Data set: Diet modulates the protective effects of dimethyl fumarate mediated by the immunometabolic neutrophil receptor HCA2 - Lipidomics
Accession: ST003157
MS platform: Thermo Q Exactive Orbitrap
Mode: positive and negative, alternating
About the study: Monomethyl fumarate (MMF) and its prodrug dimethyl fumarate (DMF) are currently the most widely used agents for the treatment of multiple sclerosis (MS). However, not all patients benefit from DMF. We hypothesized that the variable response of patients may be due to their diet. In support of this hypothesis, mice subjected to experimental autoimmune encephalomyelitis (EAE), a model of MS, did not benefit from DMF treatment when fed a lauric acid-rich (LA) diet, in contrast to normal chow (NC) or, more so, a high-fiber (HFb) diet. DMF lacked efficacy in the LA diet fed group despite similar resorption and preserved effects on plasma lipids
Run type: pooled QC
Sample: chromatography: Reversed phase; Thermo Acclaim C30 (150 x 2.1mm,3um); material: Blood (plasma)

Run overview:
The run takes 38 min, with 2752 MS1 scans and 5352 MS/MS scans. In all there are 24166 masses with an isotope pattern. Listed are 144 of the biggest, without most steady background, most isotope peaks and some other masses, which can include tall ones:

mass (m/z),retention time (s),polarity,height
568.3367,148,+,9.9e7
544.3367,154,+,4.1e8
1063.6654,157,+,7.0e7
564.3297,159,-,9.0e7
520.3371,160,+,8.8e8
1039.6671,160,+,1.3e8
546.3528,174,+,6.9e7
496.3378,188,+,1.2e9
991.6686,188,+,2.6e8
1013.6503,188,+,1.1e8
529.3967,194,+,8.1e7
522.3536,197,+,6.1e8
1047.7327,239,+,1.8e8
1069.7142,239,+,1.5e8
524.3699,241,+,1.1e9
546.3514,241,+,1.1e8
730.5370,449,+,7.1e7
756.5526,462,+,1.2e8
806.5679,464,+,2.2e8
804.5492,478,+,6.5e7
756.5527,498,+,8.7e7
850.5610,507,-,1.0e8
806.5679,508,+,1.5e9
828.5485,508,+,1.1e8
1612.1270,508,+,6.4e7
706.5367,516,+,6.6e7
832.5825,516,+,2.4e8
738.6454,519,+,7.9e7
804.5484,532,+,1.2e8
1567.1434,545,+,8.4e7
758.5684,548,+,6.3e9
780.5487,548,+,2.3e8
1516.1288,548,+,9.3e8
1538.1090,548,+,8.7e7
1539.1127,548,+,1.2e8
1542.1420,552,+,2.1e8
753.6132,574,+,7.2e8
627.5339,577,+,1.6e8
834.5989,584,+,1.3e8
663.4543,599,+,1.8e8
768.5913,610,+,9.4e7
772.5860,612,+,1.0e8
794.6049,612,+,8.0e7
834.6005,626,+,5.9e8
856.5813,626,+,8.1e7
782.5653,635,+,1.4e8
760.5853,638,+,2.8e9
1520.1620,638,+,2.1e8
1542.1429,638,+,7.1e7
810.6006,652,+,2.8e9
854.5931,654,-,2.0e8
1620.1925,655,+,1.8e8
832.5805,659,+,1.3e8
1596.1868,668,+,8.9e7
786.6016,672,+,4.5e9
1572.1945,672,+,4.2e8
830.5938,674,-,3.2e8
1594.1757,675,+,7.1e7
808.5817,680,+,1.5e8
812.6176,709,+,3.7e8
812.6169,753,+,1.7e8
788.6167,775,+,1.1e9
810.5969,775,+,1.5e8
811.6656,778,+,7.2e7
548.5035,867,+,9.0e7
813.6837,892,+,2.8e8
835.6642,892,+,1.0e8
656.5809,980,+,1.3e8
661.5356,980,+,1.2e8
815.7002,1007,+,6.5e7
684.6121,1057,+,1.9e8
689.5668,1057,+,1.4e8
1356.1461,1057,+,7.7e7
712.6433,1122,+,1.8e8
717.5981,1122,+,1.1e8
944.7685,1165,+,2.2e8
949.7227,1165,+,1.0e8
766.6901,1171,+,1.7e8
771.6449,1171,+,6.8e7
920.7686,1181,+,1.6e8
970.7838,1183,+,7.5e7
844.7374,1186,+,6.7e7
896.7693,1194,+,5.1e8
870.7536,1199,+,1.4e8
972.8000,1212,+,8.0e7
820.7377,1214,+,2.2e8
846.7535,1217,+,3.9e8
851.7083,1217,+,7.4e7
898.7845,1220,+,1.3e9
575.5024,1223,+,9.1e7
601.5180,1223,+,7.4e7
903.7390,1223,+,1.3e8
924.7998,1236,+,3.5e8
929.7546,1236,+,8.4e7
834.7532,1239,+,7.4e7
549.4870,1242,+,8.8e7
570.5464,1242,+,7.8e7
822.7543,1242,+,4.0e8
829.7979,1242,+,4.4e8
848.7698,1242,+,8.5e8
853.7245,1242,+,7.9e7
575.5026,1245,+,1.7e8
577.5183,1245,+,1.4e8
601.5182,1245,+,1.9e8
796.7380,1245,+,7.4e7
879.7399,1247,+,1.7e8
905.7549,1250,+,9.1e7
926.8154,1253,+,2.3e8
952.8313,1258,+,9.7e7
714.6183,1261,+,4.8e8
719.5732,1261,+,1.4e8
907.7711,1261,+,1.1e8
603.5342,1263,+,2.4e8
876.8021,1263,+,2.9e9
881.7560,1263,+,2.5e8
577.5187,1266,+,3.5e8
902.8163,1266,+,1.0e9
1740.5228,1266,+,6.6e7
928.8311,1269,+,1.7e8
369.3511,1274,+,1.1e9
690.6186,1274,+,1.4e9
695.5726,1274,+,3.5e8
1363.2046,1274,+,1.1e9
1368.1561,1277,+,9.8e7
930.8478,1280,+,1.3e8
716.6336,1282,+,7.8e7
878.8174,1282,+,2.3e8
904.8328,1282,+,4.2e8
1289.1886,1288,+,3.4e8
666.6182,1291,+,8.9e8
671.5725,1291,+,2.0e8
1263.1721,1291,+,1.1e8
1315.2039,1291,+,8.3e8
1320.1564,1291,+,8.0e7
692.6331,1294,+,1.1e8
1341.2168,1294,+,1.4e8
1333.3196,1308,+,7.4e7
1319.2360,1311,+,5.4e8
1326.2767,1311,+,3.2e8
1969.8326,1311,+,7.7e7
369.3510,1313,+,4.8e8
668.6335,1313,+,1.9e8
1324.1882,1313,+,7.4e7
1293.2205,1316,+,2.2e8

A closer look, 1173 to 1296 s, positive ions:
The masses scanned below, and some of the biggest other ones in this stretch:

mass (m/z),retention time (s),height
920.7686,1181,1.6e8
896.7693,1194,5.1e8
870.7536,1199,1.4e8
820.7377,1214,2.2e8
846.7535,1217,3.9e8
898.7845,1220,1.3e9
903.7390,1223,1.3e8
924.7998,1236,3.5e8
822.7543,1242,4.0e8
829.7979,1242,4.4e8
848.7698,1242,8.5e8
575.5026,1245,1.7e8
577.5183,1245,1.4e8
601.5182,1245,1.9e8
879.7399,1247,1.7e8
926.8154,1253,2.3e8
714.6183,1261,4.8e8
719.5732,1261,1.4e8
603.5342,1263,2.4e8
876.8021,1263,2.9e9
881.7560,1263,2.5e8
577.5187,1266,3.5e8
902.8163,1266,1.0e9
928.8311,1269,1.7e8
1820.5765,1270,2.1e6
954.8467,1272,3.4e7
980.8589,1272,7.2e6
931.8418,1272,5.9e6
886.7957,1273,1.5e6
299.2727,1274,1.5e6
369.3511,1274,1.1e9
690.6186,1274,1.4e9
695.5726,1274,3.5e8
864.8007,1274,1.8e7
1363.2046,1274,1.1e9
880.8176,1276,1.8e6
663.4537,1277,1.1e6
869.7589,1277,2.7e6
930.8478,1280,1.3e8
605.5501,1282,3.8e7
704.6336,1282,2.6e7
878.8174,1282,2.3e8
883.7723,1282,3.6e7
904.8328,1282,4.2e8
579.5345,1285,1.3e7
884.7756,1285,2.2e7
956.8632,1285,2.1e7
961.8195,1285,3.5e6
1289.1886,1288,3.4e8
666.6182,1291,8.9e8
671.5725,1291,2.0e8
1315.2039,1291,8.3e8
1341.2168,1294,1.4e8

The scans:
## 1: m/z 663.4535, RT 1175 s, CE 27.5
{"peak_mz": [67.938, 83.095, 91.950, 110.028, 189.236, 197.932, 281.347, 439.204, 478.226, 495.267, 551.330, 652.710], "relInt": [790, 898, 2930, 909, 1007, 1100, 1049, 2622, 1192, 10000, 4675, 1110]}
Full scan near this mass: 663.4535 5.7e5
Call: [M+H]+ of C42H63O4P, probably Tris(2,4-di-tert-butylphenyl)phosphate, CC(C)(C)c1ccc(OP(=O)(Oc2ccc(C(C)(C)C)cc2C(C)(C)C)Oc2ccc(C(C)(C)C)cc2C(C)(C)C)c(C(C)(C)C)c1. Confidence 0.74.
Ranked candidates for C42H63O4P [M+H]+:
- Tris(2,4-di-tert-butylphenyl)phosphate, CC(C)(C)c1ccc(OP(=O)(Oc2ccc(C(C)(C)C)cc2C(C)(C)C)Oc2ccc(C(C)(C)C)cc2C(C)(C)C)c(C(C)(C)C)c1: 0.74
- tris(3,5-ditert-butylphenyl) phosphate, CC(C)(C)c1cc(OP(=O)(Oc2cc(C(C)(C)C)cc(C(C)(C)C)c2)Oc2cc(C(C)(C)C)cc(C(C)(C)C)c2)cc(C(C)(C)C)c1: 0.04
- other: 0.22
Peaks:
- m/z 439.204 C26H32O4P+
- m/z 495.267 C30H40O4P+ (C12H24 lost)
- m/z 551.330 C34H48O4P+ (C8H16 lost)

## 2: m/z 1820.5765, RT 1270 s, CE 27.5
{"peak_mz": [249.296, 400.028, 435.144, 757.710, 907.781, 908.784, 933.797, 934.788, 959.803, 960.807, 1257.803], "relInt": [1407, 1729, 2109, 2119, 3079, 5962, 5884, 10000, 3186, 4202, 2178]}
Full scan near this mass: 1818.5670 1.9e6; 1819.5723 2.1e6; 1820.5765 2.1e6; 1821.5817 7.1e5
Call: Ion formula C116H212NaO12+; adduct and structure open. This ion alone may not settle the call. Some main peaks are unassigned, so the spectrum may be mixed.

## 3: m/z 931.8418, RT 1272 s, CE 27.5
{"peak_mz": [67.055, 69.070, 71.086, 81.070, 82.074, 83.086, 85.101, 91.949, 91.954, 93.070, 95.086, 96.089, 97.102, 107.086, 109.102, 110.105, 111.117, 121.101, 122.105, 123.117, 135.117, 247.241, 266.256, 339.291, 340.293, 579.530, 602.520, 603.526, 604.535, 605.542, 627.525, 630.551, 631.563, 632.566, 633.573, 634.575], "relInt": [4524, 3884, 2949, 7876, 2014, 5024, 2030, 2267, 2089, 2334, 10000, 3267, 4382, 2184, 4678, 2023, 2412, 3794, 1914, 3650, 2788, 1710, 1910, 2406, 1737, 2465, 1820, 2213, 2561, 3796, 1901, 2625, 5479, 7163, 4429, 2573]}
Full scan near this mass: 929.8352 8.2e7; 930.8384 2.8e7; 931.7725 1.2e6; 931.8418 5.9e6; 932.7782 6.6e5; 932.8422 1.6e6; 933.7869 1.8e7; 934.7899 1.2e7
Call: Ion formula C58H111N2O6+; adduct and structure open. This ion alone may not settle the call. Confidence 0.95.
Peaks:
- m/z 67.055 C5H7+
- m/z 69.070 C5H9+
- m/z 71.086 C5H11+
- m/z 81.070 C6H9+
- m/z 83.086 C6H11+
- m/z 85.101 C6H13+
- m/z 93.070 C7H9+
- m/z 95.086 C7H11+
- m/z 97.102 C7H13+
- m/z 107.086 C8H11+
- m/z 109.102 C8H13+
- m/z 111.117 C8H15+
- m/z 121.101 C9H13+
- m/z 123.117 C9H15+
- m/z 135.117 C10H15+
- m/z 247.241 C13H31N2O2+
- m/z 339.291 C21H39O3+
- m/z 602.520 C38H68NO4+
- m/z 604.535 C38H70NO4+
- m/z 630.551 C40H72NO4+
- m/z 632.566 C40H74NO4+
- m/z 634.575 C40H76NO4+

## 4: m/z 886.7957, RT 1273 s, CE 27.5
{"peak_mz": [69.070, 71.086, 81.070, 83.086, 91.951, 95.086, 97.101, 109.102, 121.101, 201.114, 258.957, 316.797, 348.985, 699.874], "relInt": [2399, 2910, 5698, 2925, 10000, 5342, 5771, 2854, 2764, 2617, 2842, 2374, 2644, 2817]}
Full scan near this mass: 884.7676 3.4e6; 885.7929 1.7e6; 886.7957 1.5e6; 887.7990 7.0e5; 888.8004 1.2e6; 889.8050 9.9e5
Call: Best ion formula, uncertain: C57H105O6+. Confidence 0.89. Likely class: Glycerolipids. The selected precursor is its M+1 isotope peak.

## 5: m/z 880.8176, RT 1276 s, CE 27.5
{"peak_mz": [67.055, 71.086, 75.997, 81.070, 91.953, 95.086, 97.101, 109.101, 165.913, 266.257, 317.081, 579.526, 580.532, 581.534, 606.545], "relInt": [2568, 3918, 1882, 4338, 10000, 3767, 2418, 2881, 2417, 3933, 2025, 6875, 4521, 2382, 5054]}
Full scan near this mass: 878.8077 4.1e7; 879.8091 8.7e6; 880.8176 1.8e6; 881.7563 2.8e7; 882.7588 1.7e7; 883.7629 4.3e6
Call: Fragments with one fitting formula: 109.101 C8H13+, 97.101 C7H13+, 95.086 C7H11+, 81.070 C6H9+, 71.086 C5H11+, 67.055 C5H7+.

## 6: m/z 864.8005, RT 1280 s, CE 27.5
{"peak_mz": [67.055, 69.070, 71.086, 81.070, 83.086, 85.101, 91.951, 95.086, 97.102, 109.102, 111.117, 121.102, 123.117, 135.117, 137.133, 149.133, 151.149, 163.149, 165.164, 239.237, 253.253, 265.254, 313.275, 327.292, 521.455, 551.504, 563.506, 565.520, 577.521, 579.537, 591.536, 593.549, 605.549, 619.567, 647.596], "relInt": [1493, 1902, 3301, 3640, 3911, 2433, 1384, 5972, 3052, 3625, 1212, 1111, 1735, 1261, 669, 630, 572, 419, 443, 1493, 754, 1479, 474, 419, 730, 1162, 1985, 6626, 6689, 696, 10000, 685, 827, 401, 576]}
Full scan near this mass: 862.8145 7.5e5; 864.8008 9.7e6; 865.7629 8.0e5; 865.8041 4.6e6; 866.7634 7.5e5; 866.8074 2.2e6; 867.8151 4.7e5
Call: [M+NH4]+ of TG 51:1, C54H102O6 (rule-based lipid annotation).
Peaks:
- m/z 67.055 C5H7+
- m/z 69.070 C5H9+
- m/z 71.086 C5H11+
- m/z 81.070 C6H9+
- m/z 83.086 C6H11+
- m/z 85.101 C6H13+
- m/z 95.086 C7H11+
- m/z 97.102 C7H13+
- m/z 109.102 C8H13+
- m/z 111.117 C8H15+
- m/z 121.102 C9H13+
- m/z 123.117 C9H15+
- m/z 135.117 C10H15+
- m/z 137.133 C10H17+
- m/z 149.133 C11H17+
- m/z 151.149 C11H19+
- m/z 163.149 C12H19+
- m/z 165.164 C12H21+
- m/z 239.237 C16H31O+
- m/z 253.253 C17H33O+
- m/z 265.254 C18H33O+
- m/z 313.275 C19H37O3+
- m/z 327.292 C20H39O3+
- m/z 521.455 C33H61O4+
- m/z 551.504 C35H67O4+
- m/z 563.506 C36H67O4+
- m/z 565.520 C36H69O4+
- m/z 577.521 C37H69O4+
- m/z 579.537 C37H71O4+
- m/z 591.536 C38H71O4+
- m/z 593.549 C38H73O4+
- m/z 605.549 C39H73O4+
- m/z 619.567 C40H75O4+
- m/z 647.596 C42H79O4+

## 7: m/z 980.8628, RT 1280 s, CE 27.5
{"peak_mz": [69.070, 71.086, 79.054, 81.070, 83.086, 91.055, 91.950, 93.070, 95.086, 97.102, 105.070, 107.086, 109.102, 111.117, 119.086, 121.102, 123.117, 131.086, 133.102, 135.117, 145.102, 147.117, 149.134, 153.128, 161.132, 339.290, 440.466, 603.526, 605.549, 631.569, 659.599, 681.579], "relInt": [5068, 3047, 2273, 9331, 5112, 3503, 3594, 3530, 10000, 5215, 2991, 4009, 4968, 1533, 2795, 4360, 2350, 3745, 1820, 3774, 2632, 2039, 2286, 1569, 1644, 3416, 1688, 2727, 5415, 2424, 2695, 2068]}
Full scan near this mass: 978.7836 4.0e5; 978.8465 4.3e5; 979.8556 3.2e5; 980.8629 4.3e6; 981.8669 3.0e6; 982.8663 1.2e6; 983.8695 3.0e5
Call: Ion formula C63H114NO6+; adduct and structure open. Confidence 1.00. Likely class: Glycerolipids.
Peaks:
- m/z 69.070 C5H9+
- m/z 71.086 C5H11+
- m/z 79.054 C6H7+
- m/z 81.070 C6H9+
- m/z 83.086 C6H11+
- m/z 91.055 C7H7+
- m/z 93.070 C7H9+
- m/z 95.086 C7H11+
- m/z 97.102 C7H13+
- m/z 105.070 C8H9+
- m/z 107.086 C8H11+
- m/z 109.102 C8H13+
- m/z 111.117 C8H15+
- m/z 119.086 C9H11+
- m/z 121.102 C9H13+
- m/z 123.117 C9H15+
- m/z 131.086 C10H11+
- m/z 133.102 C10H13+
- m/z 135.117 C10H15+
- m/z 145.102 C11H13+
- m/z 147.117 C11H15+
- m/z 149.134 C11H17+
- m/z 153.128 C10H17O+
- m/z 161.132 C12H17+
- m/z 339.290 C21H39O3+
- m/z 605.549 C39H73O4+
- m/z 631.569 C41H75O4+
- m/z 659.599 C43H79O4+
- m/z 681.579 C45H77O4+

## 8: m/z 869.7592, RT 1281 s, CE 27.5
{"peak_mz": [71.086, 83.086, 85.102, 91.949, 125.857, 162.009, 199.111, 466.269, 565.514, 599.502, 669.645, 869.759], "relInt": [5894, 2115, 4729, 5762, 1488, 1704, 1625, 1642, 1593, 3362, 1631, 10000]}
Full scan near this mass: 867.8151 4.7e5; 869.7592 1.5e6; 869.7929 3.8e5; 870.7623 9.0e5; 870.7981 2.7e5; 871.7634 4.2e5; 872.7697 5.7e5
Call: Elutes with scan 6, and the two masses fit one molecule, C54H102O6, as [M+NH4]+ there and [M+Na]+ here. That would make the ion C54H102NaO6+.
Peaks:
- m/z 71.086 C5H11+
- m/z 83.086 C6H11+
- m/z 85.102 C6H13+
- m/z 565.514 C34H70NaO4+
- m/z 599.502 C37H68NaO4+
- m/z 669.645 C42H85O5+
- m/z 869.759 precursor

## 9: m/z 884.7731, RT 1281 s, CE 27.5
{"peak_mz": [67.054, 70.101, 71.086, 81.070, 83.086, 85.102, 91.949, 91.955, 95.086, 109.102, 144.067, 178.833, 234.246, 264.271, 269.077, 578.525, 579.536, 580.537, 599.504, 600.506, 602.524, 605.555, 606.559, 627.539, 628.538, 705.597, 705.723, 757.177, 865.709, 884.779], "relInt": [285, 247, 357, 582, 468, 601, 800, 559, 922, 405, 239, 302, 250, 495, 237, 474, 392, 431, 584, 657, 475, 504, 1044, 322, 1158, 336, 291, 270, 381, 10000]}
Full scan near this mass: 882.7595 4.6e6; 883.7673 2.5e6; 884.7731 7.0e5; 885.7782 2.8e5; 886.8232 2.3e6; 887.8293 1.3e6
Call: Best ion formula, uncertain: C55H104NaO6+.

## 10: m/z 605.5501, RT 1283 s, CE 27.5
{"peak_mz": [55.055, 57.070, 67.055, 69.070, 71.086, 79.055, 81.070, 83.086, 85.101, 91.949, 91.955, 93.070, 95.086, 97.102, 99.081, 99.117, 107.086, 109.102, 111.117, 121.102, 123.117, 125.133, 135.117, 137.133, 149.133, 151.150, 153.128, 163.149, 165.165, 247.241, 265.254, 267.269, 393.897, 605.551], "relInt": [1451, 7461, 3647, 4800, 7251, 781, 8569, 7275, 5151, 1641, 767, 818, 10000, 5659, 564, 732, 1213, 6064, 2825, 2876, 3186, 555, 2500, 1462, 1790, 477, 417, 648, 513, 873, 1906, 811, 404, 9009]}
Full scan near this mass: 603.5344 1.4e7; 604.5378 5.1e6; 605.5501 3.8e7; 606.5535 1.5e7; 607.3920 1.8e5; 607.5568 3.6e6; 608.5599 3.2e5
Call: Ion formula C39H73O4+; adduct and structure open. Confidence 1.00. Likely class: Glycerolipids.
Peaks:
- m/z 55.055 C4H7+
- m/z 57.070 C4H9+
- m/z 67.055 C5H7+
- m/z 69.070 C5H9+
- m/z 71.086 C5H11+
- m/z 79.055 C6H7+
- m/z 81.070 C6H9+
- m/z 83.086 C6H11+
- m/z 85.101 C6H13+
- m/z 93.070 C7H9+
- m/z 95.086 C7H11+
- m/z 97.102 C7H13+
- m/z 99.081 C6H11O+
- m/z 99.117 C7H15+
- m/z 107.086 C8H11+
- m/z 109.102 C8H13+
- m/z 111.117 C8H15+
- m/z 121.102 C9H13+
- m/z 123.117 C9H15+
- m/z 125.133 C9H17+
- m/z 135.117 C10H15+
- m/z 137.133 C10H17+
- m/z 149.133 C11H17+
- m/z 151.150 C11H19+
- m/z 153.128 C10H17O+
- m/z 163.149 C12H19+
- m/z 165.165 C12H21+
- m/z 247.241 C18H31+
- m/z 265.254 C18H33O+
- m/z 267.269 C18H35O+
- m/z 605.551 precursor

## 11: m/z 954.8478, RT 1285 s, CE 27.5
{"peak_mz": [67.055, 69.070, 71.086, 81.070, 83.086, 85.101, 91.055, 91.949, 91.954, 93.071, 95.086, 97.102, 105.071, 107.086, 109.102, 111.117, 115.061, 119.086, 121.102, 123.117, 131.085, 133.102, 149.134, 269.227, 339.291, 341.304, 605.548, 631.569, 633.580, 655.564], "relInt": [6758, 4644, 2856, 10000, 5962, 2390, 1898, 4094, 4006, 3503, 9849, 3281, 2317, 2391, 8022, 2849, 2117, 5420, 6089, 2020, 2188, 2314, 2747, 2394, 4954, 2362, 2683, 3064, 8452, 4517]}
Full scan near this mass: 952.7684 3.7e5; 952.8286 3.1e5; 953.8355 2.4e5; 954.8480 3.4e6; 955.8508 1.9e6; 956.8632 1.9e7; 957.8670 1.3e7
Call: Likely formula C61H108O6 ([M+NH4]+, ion C61H112NO6+). Confidence 0.93. Likely class: Glycerolipids.
Peaks:
- m/z 67.055 C5H7+
- m/z 69.070 C5H9+
- m/z 71.086 C5H11+
- m/z 81.070 C6H9+
- m/z 83.086 C6H11+
- m/z 85.101 C6H13+
- m/z 91.055 C7H7+
- m/z 93.071 C7H9+
- m/z 95.086 C7H11+
- m/z 97.102 C7H13+
- m/z 105.071 C8H9+
- m/z 107.086 C8H11+
- m/z 109.102 C8H13+
- m/z 111.117 C8H15+
- m/z 119.086 C9H11+
- m/z 121.102 C9H13+
- m/z 123.117 C9H15+
- m/z 131.085 C10H11+
- m/z 133.102 C10H13+
- m/z 149.134 C11H17+
- m/z 269.227 C20H29+
- m/z 339.291 C21H39O3+
- m/z 341.304 C21H41O3+
- m/z 605.548 C39H73O4+
- m/z 631.569 C41H75O4+
- m/z 633.580 C41H77O4+
- m/z 655.564 C43H75O4+

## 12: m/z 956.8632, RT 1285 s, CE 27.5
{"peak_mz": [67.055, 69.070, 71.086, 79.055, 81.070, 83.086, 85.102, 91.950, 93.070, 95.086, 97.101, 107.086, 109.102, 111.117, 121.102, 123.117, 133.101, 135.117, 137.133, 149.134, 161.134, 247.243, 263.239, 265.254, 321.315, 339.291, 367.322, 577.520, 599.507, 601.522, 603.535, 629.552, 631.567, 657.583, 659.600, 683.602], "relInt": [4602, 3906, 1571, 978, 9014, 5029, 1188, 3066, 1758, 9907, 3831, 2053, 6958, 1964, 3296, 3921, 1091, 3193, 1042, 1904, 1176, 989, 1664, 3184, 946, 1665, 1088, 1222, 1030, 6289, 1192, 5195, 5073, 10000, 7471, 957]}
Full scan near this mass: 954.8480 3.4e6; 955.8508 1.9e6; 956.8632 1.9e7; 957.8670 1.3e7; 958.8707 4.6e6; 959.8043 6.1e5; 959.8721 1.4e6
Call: [M+NH4]+ of TG 58:4, C61H110O6 (rule-based lipid annotation).
Peaks:
- m/z 67.055 C5H7+
- m/z 69.070 C5H9+
- m/z 71.086 C5H11+
- m/z 79.055 C6H7+
- m/z 81.070 C6H9+
- m/z 83.086 C6H11+
- m/z 85.102 C6H13+
- m/z 93.070 C7H9+
- m/z 95.086 C7H11+
- m/z 97.101 C7H13+
- m/z 107.086 C8H11+
- m/z 109.102 C8H13+
- m/z 111.117 C8H15+
- m/z 121.102 C9H13+
- m/z 123.117 C9H15+
- m/z 133.101 C10H13+
- m/z 135.117 C10H15+
- m/z 137.133 C10H17+
- m/z 149.134 C11H17+
- m/z 161.134 C12H17+
- m/z 247.243 C18H31+
- m/z 263.239 C18H31O+
- m/z 265.254 C18H33O+
- m/z 321.315 C22H41O+
- m/z 339.291 C21H39O3+
- m/z 367.322 C23H43O3+
- m/z 577.520 C37H69O4+
- m/z 599.507 C39H67O4+
- m/z 601.522 C39H69O4+
- m/z 603.535 C39H71O4+
- m/z 629.552 C41H73O4+
- m/z 631.567 C41H75O4+
- m/z 657.583 C43H77O4+
- m/z 659.600 C43H79O4+
- m/z 683.602 C45H79O4+

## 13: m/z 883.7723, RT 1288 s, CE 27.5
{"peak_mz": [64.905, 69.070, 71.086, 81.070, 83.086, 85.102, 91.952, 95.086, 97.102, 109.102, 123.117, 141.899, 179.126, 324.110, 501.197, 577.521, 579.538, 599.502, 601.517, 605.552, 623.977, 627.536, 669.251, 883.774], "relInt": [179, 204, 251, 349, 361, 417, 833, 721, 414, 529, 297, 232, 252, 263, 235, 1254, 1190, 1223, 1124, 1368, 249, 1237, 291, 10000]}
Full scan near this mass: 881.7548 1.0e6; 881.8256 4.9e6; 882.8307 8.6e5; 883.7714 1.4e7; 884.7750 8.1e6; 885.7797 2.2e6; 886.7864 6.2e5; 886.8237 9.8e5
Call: Likely formula C55H104O6 ([M+Na]+, ion C55H104NaO6+). Confidence 0.92. Likely class: Glycerolipids.
Peaks:
- m/z 69.070 C5H9+
- m/z 71.086 C5H11+
- m/z 81.070 C6H9+
- m/z 83.086 C6H11+
- m/z 85.102 C6H13+
- m/z 95.086 C7H11+
- m/z 97.102 C7H13+
- m/z 109.102 C8H13+
- m/z 123.117 C9H15+
- m/z 599.502 C37H68NaO4+
- m/z 627.536 C39H72NaO4+
- m/z 883.774 precursor

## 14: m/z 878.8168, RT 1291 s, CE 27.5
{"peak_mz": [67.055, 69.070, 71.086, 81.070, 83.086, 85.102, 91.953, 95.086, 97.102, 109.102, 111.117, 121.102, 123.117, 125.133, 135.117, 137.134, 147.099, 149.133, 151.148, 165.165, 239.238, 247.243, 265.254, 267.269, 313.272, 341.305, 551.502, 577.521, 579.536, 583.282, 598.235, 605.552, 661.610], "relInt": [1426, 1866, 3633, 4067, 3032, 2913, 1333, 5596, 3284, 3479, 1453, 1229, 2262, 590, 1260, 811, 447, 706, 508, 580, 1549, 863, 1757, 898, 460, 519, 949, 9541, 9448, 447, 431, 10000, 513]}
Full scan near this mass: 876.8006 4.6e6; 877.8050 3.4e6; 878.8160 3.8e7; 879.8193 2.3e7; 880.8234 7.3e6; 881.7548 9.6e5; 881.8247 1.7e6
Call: Comes out with scan 13, and the two masses fit one molecule, C55H104O6, as [M+Na]+ there and [M+NH4]+ here. Level 3: TG 52:1 | C55H104O6 | [M+NH4]+.
Peaks:
- m/z 67.055 C5H7+
- m/z 69.070 C5H9+
- m/z 71.086 C5H11+
- m/z 81.070 C6H9+
- m/z 83.086 C6H11+
- m/z 85.102 C6H13+
- m/z 95.086 C7H11+
- m/z 97.102 C7H13+
- m/z 109.102 C8H13+
- m/z 111.117 C8H15+
- m/z 121.102 C9H13+
- m/z 123.117 C9H15+
- m/z 125.133 C9H17+
- m/z 135.117 C10H15+
- m/z 137.134 C10H17+
- m/z 149.133 C11H17+
- m/z 151.148 C11H19+
- m/z 165.165 C12H21+
- m/z 239.238 C16H31O+
- m/z 247.243 C18H31+
- m/z 265.254 C18H33O+
- m/z 267.269 C18H35O+
- m/z 341.305 C21H41O3+
- m/z 551.502 C35H67O4+
- m/z 577.521 C37H69O4+
- m/z 579.536 C37H71O4+
- m/z 605.552 C39H73O4+
- m/z 661.610 C43H81O4+

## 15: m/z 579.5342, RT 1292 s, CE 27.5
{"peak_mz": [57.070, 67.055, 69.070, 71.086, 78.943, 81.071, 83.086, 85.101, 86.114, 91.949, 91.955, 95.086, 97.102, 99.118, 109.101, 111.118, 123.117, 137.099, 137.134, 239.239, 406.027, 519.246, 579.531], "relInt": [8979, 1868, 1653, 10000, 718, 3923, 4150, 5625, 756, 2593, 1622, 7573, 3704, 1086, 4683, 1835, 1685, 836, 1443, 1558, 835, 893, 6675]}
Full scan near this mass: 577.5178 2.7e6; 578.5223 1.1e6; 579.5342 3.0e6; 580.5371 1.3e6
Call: Ion formula C37H71O4+; adduct and structure open. Confidence 1.00. Likely class: Glycerolipids.
Peaks:
- m/z 57.070 C4H9+
- m/z 67.055 C5H7+
- m/z 69.070 C5H9+
- m/z 71.086 C5H11+
- m/z 81.071 C6H9+
- m/z 83.086 C6H11+
- m/z 85.101 C6H13+
- m/z 95.086 C7H11+
- m/z 97.102 C7H13+
- m/z 99.118 C7H15+
- m/z 109.101 C8H13+
- m/z 111.118 C8H15+
- m/z 123.117 C9H15+
- m/z 137.134 C10H17+
- m/z 239.239 C16H31O+
- m/z 579.531 precursor

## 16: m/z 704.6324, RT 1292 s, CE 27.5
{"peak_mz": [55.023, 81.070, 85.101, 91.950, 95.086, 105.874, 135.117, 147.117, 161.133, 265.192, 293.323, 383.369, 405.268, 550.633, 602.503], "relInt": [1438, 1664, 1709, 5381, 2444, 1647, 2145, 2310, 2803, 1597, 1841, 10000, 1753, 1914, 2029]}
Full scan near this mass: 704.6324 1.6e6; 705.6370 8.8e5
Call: Likely formula C48H78O2 ([M+NH4]+, ion C48H82NO2+). Confidence 0.93. Likely class: Steroids and steroid derivatives.
Ranked candidates for C48H78O2 [M+NH4]+:
- CCCCCC=CCC=CCC=CCCCCCCC(=O)OC1CCC2(C)C(=CCC3C2CCC2(C)C(C(C)C=CC(C)C(C)C)CCC32)C1: 0.29
- SE 28:1/20:4, CCC=CCC=CCC=CCC=CCCCCCCC(=O)OC1CCC2(C)C(=CCC3C2CCC2(C)C(C(C)CCC(C)C(C)C)CCC32)C1: 0.25
- CCC=CCC=CCC=CCC=CCCCCCC(=O)OC1CCC2(C)C(=CCC3C2CCC2(C)C(C(C)CCC(CC)C(C)C)CCC32)C1: 0.10
- CCC=CCC=CCC=CCCCCCCCCC(=O)OC1CCC2(C)C(=CCC3C2CCC2(C)C(C(C)C=CC(CC)C(C)C)CCC32)C1: 0.05
- other: 0.31
Peaks:
- m/z 81.070 C6H9+
- m/z 85.101 C6H13+
- m/z 95.086 C7H11+
- m/z 135.117 C10H15+
- m/z 147.117 C11H15+
- m/z 161.133 C12H17+
- m/z 293.323 C21H41+
- m/z 383.369 C28H47+

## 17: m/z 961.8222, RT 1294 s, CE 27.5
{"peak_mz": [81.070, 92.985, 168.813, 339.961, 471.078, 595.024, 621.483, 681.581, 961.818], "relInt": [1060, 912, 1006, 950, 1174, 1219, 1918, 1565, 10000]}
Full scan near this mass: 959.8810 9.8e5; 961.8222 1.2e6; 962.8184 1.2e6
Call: Elutes with scan 12, and together they fit one molecule, C61H110O6, as [M+NH4]+ there and [M+Na]+ here. The ion is then C61H110NaO6+.

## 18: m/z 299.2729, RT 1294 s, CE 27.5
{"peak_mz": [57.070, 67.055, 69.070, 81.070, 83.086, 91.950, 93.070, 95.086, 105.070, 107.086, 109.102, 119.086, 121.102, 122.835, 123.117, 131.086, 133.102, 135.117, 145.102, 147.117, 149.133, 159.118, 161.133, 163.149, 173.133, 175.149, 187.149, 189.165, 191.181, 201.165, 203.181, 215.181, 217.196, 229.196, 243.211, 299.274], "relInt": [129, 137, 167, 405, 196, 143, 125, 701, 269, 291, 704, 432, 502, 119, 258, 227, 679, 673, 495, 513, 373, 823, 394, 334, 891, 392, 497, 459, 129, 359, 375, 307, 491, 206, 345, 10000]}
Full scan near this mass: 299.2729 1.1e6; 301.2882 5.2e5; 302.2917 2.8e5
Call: Ion formula C22H35+; adduct and structure open. Confidence 0.98.
Peaks:
- m/z 57.070 C4H9+
- m/z 67.055 C5H7+
- m/z 69.070 C5H9+
- m/z 81.070 C6H9+
- m/z 83.086 C6H11+
- m/z 93.070 C7H9+
- m/z 95.086 C7H11+
- m/z 105.070 C8H9+ (C14H26 lost)
- m/z 107.086 C8H11+ (C14H24 lost)
- m/z 109.102 C8H13+ (C14H22 lost)
- m/z 119.086 C9H11+ (C13H24 lost)
- m/z 121.102 C9H13+ (C13H22 lost)
- m/z 123.117 C9H15+ (C13H20 lost)
- m/z 131.086 C10H11+ (C12H24 lost)
- m/z 133.102 C10H13+ (C12H22 lost)
- m/z 135.117 C10H15+ (C12H20 lost)
- m/z 145.102 C11H13+ (C11H22 lost)
- m/z 147.117 C11H15+ (C11H20 lost)
- m/z 149.133 C11H17+ (C11H18 lost)
- m/z 159.118 C12H15+ (C10H20 lost)
- m/z 161.133 C12H17+ (C10H18 lost)
- m/z 163.149 C12H19+ (C10H16 lost)
- m/z 173.133 C13H17+ (C9H18 lost)
- m/z 175.149 C13H19+ (C9H16 lost)
- m/z 187.149 C14H19+ (C8H16 lost)
- m/z 189.165 C14H21+ (C8H14 lost)
- m/z 191.181 C14H23+ (C8H12 lost)
- m/z 201.165 C15H21+ (C7H14 lost)
- m/z 203.181 C15H23+ (C7H12 lost)
- m/z 215.181 C16H23+ (C6H12 lost)
- m/z 217.196 C16H25+ (C6H10 lost)
- m/z 229.196 C17H25+ (C5H10 lost)
- m/z 243.211 C18H27+ (C4H8 lost)
- m/z 299.274 precursor

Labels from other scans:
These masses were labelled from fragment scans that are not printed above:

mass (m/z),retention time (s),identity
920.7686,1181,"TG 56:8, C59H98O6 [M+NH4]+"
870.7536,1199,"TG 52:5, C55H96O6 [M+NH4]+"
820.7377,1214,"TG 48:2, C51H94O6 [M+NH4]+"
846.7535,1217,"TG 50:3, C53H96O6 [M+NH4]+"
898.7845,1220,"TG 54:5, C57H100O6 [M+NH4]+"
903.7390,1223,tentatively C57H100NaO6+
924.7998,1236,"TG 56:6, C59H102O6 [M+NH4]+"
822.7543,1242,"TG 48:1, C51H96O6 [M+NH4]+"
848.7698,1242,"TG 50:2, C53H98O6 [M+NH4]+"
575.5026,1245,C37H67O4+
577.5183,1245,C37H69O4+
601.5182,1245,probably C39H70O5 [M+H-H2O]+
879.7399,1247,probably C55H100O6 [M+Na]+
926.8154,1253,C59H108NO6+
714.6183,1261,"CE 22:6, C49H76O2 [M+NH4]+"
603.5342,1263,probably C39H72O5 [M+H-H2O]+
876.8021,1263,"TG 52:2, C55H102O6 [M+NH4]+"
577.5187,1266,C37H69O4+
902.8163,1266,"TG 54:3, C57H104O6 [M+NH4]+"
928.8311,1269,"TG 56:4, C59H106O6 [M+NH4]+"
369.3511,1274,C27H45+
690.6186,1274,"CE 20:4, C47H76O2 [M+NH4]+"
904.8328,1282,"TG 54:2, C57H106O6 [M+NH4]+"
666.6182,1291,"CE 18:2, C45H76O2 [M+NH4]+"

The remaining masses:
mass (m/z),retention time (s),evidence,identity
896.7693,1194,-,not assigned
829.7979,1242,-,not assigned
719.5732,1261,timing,probably [M+Na]+ of the molecule that gives 714.6183 (CE 22:6)
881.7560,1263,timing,probably [M+Na]+ of the molecule that gives 876.8021 (TG 52:2)
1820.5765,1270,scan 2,probably C116H212NaO12+ (the spectrum may be mixed)
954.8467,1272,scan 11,probably C61H108O6 [M+NH4]+
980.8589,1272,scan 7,C63H114NO6+
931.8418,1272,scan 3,probably C58H111N2O6+
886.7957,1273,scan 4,perhaps an isotope peak of C57H105O6+
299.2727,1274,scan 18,C22H35+
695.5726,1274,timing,probably [M+Na]+ of the molecule that gives 690.6186 (CE 20:4)
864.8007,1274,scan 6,"TG 51:1, C54H102O6 [M+NH4]+"
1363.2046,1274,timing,probably [2M+NH4]+ of the molecule that gives 690.6186 (CE 20:4)
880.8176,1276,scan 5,not assigned
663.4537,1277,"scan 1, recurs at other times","likely Tris(2,4-di-tert-butylphenyl)phosphate, C42H63O4P [M+H]+, usually a lab contaminant (perhaps background, or a peak's tail)"
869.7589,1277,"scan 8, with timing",probably [M+Na]+ of the molecule that gives 864.8007 (TG 51:1)
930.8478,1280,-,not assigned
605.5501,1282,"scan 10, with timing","C39H73O4+, probably an in-source fragment of the molecule that gives 878.8174 (TG 52:1)"
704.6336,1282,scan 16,probably C48H78O2 [M+NH4]+
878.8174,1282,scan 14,"TG 52:1, C55H104O6 [M+NH4]+"
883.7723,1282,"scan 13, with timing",probably [M+Na]+ of the molecule that gives 878.8174 (TG 52:1)
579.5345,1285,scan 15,C37H71O4+
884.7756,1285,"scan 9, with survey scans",probably an isotope peak of 883.7723
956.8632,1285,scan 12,"TG 58:4, C61H110O6 [M+NH4]+"
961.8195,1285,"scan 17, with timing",probably [M+Na]+ of the molecule that gives 956.8632 (TG 58:4)
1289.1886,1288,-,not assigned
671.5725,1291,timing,probably [M+Na]+ of the molecule that gives 666.6182 (CE 18:2)
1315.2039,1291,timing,probably [2M+NH4]+ of the molecule that gives 666.6182 (CE 18:2)
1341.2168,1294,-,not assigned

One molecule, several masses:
- At 1261 s, 2 masses probably come from one molecule, CE 22:6 (C49H76O2): 714.6183 [M+NH4]+ and 719.5732 [M+Na]+.
- At 1263 s, 2 masses probably come from one molecule, TG 52:2 (C55H102O6): 876.8021 [M+NH4]+ and 881.7560 [M+Na]+.
- At 1274 s, 2 masses probably come from one molecule, TG 51:1 (C54H102O6): 864.8007 [M+NH4]+ and 869.7589 [M+Na]+.
- At 1274 s, 3 masses probably come from one molecule, CE 20:4 (C47H76O2): 690.6186 [M+NH4]+, 695.5726 [M+Na]+ and 1363.2046 [2M+NH4]+.
- At 1282 s, 3 masses probably come from one molecule, TG 52:1 (C55H104O6): 878.8174 [M+NH4]+, 883.7723 [M+Na]+ and 605.5501 fragment.
- At 1285 s, 2 masses probably come from one molecule, TG 58:4 (C61H110O6): 956.8632 [M+NH4]+ and 961.8195 [M+Na]+.
- At 1291 s, 3 masses probably come from one molecule, CE 18:2 (C45H76O2): 666.6182 [M+NH4]+, 671.5725 [M+Na]+ and 1315.2039 [2M+NH4]+.